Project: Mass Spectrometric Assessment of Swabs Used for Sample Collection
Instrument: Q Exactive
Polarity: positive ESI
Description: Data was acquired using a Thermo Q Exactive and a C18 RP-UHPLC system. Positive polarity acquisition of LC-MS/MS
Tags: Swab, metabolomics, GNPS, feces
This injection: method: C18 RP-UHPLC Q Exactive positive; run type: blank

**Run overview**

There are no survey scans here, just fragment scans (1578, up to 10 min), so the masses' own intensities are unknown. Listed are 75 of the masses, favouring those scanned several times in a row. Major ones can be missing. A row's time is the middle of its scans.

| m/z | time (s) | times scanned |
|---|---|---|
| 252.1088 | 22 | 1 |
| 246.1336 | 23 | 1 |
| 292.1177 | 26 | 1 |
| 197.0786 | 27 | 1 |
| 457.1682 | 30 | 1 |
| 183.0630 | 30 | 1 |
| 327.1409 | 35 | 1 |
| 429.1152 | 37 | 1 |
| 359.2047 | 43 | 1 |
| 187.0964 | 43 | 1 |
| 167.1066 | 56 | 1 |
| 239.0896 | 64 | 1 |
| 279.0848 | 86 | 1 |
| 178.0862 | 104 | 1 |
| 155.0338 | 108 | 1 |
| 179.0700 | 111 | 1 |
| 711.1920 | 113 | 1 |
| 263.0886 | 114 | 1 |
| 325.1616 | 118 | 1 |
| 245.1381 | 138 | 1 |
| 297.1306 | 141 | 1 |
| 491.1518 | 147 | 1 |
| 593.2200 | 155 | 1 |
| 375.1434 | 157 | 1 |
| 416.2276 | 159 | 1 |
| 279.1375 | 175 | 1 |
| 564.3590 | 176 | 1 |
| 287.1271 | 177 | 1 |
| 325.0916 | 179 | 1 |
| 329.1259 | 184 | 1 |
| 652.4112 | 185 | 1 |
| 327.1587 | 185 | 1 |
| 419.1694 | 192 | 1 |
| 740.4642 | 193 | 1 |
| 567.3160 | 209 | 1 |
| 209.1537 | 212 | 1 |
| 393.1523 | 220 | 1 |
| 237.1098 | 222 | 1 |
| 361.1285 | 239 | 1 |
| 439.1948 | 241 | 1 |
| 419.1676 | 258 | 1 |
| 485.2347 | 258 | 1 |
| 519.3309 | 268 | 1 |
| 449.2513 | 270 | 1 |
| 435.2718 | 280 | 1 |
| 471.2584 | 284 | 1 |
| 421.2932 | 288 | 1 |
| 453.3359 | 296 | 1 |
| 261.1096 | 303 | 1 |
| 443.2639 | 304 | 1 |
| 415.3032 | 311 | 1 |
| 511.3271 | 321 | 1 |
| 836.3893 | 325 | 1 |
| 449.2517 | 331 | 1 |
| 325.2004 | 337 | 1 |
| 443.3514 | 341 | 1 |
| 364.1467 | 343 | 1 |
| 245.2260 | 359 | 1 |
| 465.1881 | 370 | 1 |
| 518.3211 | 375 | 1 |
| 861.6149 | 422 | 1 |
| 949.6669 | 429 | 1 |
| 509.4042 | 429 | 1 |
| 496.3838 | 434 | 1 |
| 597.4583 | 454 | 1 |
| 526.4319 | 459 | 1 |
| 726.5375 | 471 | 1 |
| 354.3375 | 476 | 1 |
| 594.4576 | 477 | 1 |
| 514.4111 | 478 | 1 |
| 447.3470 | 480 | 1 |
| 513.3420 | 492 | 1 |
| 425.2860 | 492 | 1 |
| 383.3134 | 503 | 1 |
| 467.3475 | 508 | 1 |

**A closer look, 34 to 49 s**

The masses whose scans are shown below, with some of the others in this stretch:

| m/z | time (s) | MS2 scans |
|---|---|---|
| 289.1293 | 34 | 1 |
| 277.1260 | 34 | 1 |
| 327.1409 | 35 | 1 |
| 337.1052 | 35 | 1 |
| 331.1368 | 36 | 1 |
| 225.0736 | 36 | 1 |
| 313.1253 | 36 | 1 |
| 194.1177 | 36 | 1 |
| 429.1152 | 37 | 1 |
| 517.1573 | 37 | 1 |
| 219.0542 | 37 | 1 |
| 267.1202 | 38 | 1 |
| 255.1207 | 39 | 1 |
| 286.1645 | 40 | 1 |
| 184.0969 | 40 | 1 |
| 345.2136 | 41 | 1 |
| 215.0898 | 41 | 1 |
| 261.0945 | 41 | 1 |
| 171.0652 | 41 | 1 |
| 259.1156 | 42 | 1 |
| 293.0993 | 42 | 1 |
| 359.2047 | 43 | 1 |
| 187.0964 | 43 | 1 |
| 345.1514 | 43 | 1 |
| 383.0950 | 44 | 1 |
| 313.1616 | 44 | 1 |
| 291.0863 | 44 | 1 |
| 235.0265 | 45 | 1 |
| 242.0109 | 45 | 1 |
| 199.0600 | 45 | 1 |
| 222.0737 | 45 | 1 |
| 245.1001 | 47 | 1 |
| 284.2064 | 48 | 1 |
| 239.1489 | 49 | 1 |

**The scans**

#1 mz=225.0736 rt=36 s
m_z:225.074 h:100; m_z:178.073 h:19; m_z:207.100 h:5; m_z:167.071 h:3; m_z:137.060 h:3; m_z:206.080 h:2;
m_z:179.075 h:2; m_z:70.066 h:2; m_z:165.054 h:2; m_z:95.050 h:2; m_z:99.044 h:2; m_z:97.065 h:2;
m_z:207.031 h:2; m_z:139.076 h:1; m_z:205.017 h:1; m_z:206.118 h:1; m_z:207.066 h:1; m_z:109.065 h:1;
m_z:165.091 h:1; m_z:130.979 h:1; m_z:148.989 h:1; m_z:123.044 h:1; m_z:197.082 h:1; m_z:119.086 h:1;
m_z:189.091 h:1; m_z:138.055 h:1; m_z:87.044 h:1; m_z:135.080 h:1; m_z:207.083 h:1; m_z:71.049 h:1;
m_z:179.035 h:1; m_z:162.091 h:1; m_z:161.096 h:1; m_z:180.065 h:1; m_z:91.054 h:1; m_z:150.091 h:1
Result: By mass alone: 139.076 C8H11O2+, 109.065 C7H9O+, 99.044 C5H7O2+, 97.065 C6H9O+, 95.050 C6H7O+, 70.066 C4H8N+.

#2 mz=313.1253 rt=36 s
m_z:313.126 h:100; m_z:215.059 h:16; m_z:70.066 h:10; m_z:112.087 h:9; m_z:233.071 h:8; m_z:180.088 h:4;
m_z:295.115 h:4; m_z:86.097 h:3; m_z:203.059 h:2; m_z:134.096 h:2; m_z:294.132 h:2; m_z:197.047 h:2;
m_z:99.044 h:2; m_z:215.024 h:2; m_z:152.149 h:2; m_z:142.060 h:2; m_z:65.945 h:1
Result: Mass differences fit H2O to 295.115. By mass alone: 134.096 C9H12N+, 112.087 C5H10N3+, 99.044 C5H7O2+, 86.097 C5H12N+, 70.066 C4H8N+.

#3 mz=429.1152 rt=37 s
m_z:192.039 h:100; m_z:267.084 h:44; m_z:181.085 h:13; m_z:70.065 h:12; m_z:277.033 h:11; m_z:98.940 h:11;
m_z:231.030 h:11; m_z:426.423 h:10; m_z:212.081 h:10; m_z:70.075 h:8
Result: By mass alone: 70.065 C4H8N+.

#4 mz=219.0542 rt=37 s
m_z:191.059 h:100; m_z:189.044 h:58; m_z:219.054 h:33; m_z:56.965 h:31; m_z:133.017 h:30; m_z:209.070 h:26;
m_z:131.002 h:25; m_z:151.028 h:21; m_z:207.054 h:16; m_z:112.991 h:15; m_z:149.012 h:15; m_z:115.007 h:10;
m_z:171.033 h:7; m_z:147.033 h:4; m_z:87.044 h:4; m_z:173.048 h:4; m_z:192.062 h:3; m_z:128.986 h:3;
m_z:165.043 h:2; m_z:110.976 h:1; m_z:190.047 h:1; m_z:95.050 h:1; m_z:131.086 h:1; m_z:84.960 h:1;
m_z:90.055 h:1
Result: Likely calcium adduct ion: CaC7H15O5+. Estimated probability 0.96.

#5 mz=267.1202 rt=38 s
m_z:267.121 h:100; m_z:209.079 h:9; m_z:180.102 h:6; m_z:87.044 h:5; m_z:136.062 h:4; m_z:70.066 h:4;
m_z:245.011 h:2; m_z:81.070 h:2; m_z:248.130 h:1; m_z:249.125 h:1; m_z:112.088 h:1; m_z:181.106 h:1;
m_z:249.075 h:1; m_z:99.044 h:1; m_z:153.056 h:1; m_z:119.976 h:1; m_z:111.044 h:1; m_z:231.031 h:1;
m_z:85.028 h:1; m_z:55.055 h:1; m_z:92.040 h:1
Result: By mass alone: 136.062 C5H6N5+, 111.044 C6H7O2+, 99.044 C5H7O2+, 87.044 C4H7O2+, 85.028 C4H5O2+, 81.070 C6H9+, 70.066 C4H8N+, 55.055 C4H7+.

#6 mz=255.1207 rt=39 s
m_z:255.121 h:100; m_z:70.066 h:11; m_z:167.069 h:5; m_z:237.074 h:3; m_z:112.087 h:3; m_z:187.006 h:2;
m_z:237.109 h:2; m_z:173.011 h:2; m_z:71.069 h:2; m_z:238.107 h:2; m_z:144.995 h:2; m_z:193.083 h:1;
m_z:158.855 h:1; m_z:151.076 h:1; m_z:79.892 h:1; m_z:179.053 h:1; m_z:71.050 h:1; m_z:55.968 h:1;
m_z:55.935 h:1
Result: By mass alone: 112.087 C5H10N3+, 71.050 C4H7O+, 70.066 C4H8N+.

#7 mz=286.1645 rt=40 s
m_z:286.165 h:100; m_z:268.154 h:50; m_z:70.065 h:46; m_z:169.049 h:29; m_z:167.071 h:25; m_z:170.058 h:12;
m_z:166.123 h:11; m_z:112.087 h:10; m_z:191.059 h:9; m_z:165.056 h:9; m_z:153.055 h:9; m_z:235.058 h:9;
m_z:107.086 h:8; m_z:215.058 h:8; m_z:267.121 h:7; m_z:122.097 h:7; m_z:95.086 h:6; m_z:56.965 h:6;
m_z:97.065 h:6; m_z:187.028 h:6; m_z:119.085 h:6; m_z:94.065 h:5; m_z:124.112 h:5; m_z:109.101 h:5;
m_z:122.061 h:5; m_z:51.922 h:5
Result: Best ion formula, uncertain: C14H24NO5+. Estimated probability 0.60.
Assigned peaks:
- m/z 286.165 C14H24NO5+ (precursor)
- m/z 268.154 C14H22NO4+ (H2O lost)
- m/z 170.058 C8H10O4+•
- m/z 169.049 C8H9O4+
- m/z 167.071 C9H11O3+
- m/z 166.123 C10H16NO+
- m/z 153.055 C8H9O3+
- m/z 124.112 C8H14N+
- m/z 122.097 C8H12N+
- m/z 122.061 C7H8NO+
- m/z 119.085 C9H11+
- m/z 109.101 C8H13+
- m/z 107.086 C8H11+
- m/z 97.065 C6H9O+
- m/z 95.086 C7H11+
- m/z 94.065 C6H8N+
- m/z 70.065 C4H8N+

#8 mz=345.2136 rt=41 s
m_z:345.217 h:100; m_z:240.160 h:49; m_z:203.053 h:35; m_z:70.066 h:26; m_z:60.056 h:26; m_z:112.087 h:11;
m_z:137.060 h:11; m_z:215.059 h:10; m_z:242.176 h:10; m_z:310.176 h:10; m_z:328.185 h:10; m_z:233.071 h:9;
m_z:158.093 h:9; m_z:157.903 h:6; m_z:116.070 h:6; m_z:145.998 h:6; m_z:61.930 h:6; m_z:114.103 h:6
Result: Mass differences fit H2O + NH3 to 310.176. By mass alone: 137.060 C8H9O2+, 116.070 C5H10NO2+, 112.087 C5H10N3+, 70.066 C4H8N+.

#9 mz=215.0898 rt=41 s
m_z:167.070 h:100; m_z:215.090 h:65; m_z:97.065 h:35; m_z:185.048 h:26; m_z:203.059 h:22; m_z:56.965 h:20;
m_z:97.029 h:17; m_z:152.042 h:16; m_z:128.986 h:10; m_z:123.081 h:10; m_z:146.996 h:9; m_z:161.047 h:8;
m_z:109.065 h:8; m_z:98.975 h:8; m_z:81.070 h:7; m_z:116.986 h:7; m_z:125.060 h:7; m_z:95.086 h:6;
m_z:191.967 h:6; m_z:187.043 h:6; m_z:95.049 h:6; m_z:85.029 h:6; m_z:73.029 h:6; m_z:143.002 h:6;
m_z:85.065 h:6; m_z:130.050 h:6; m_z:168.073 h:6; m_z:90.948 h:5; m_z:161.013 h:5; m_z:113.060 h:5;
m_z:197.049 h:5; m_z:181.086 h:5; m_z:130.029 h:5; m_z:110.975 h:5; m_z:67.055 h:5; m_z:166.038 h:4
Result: Best ion formula, uncertain: C8H16NaO5+.

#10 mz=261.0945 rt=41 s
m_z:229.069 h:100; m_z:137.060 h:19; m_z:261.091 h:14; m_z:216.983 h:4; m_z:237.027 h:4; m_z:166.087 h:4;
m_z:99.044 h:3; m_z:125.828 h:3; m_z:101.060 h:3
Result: Best ion formula, uncertain: C9H18NaO7+. A better scan would help confirm this. Estimated probability 0.69.
Assigned peaks:
- m/z 229.069 C8H14NaO6+ (CH4O lost)
- m/z 137.060 C8H9O2+

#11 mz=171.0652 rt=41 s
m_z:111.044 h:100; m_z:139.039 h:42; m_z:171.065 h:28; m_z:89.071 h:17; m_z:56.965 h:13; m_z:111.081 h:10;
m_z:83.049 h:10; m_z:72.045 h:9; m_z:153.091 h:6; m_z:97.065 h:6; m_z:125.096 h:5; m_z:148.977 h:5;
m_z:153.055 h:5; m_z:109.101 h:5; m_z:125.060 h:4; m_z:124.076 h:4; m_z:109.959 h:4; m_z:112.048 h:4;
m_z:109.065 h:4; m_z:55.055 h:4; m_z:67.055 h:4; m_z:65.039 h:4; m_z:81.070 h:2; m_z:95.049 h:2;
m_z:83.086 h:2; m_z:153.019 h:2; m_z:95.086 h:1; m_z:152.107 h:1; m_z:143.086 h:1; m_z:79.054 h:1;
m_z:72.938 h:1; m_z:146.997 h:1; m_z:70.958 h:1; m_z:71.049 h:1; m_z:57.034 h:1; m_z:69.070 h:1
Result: Likely formula C8H10O4 ([M+H]+, ion C8H11O4+). Estimated probability 0.96.
Assigned peaks:
- m/z 171.065 C8H11O4+ (precursor)
- m/z 153.055 C8H9O3+ (H2O lost)
- m/z 139.039 C7H7O3+ (CH4O lost)
- m/z 125.060 C7H9O2+ (CH2O2 lost)
- m/z 111.044 C6H7O2+ (C2H4O2 lost)
- m/z 97.065 C6H9O+ (C2H2O3 lost)
- m/z 83.049 C5H7O+ (C3H4O3 lost)

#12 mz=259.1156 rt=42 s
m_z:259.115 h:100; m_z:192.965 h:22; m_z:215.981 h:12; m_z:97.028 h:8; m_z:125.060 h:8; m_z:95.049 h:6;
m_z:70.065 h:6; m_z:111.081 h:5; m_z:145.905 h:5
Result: By mass alone: 95.049 C6H7O+, 70.065 C4H8N+.

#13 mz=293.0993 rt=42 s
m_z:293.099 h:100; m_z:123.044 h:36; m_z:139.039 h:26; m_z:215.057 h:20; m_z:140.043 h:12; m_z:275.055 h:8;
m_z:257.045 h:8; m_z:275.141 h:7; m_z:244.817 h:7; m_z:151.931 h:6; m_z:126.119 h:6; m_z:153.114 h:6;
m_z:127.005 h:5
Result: By mass alone: 139.039 C7H7O3+, 123.044 C7H7O2+.

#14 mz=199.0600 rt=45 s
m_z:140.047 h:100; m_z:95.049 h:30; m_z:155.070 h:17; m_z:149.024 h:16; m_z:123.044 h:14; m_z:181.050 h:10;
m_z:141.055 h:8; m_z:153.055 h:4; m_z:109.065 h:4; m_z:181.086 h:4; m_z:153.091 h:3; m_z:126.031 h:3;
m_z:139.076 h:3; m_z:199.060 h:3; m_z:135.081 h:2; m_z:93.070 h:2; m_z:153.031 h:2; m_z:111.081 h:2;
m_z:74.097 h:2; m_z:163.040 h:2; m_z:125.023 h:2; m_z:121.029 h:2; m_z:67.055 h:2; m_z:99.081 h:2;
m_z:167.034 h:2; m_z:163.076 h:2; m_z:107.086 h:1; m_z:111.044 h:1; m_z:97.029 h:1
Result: Likely formula C9H10O5 ([M+H]+, ion C9H11O5+). Estimated probability 0.99. Class: Benzene and substituted derivatives.
Structure candidates for C9H10O5 [M+H]+, most likely first:
- Syringic acid, COc1cc(C(=O)O)cc(OC)c1O: 12%
- 3-Hydroxy-4,5-dimethoxybenzoic acid, COc1cc(C(=O)O)cc(O)c1OC: 9%
- not listed: 79%
Assigned peaks:
- m/z 199.060 C9H11O5+ (precursor)
- m/z 181.050 C9H9O4+ (H2O lost)
- m/z 155.070 C8H11O3+ (CO2 lost)
- m/z 153.055 C8H9O3+ (CH2O2 lost)
- m/z 149.024 C8H5O3+
- m/z 141.055 C7H9O3+ (C2H2O2 lost)
- m/z 140.047 C7H8O3+•
- m/z 123.044 C7H7O2+ (C2H4O3 lost)
- m/z 95.049 C6H7O+

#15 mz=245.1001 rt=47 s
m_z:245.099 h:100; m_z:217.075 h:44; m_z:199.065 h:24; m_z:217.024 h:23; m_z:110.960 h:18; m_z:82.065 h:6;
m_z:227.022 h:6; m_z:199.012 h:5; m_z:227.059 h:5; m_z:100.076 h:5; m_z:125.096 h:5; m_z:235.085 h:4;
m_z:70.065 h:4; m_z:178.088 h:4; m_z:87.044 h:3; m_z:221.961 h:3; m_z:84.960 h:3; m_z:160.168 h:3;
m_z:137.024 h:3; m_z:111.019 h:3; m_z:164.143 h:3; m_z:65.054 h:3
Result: By mass alone: 111.019 C4H3N2O2+, 100.076 C5H10NO+, 87.044 C4H7O2+, 82.065 C5H8N+, 70.065 C4H8N+.

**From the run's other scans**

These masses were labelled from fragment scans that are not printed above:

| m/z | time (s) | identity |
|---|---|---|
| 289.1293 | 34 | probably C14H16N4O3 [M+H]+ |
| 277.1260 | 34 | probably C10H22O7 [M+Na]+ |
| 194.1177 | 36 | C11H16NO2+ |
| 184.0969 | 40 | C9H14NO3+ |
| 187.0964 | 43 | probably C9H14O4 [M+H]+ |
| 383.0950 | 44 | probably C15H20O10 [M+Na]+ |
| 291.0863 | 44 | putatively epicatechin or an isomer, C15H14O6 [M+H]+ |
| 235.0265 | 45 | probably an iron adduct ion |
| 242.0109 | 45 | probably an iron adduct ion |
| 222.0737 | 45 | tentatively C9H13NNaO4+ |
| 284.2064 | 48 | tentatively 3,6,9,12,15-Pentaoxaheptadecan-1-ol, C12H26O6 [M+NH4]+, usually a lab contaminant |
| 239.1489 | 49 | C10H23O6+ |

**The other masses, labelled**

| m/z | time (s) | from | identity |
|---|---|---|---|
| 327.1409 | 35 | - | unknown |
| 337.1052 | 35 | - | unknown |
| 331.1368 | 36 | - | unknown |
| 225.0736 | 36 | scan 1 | unknown |
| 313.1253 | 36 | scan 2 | unknown |
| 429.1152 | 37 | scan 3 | unknown |
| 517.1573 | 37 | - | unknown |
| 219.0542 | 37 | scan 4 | probably a calcium adduct ion |
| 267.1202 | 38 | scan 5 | unknown |
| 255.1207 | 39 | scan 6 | unknown |
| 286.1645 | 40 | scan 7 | tentatively C14H24NO5+ |
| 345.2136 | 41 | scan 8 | unknown |
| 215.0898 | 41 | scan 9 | tentatively C8H16NaO5+ |
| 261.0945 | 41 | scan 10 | tentatively C9H18NaO7+ |
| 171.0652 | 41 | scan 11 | probably C8H10O4 [M+H]+ |
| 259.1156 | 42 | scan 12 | unknown |
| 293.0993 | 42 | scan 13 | unknown |
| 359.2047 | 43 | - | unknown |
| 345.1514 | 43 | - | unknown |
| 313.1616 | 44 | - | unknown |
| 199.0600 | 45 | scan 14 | probably C9H10O5 [M+H]+ |
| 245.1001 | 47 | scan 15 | unknown |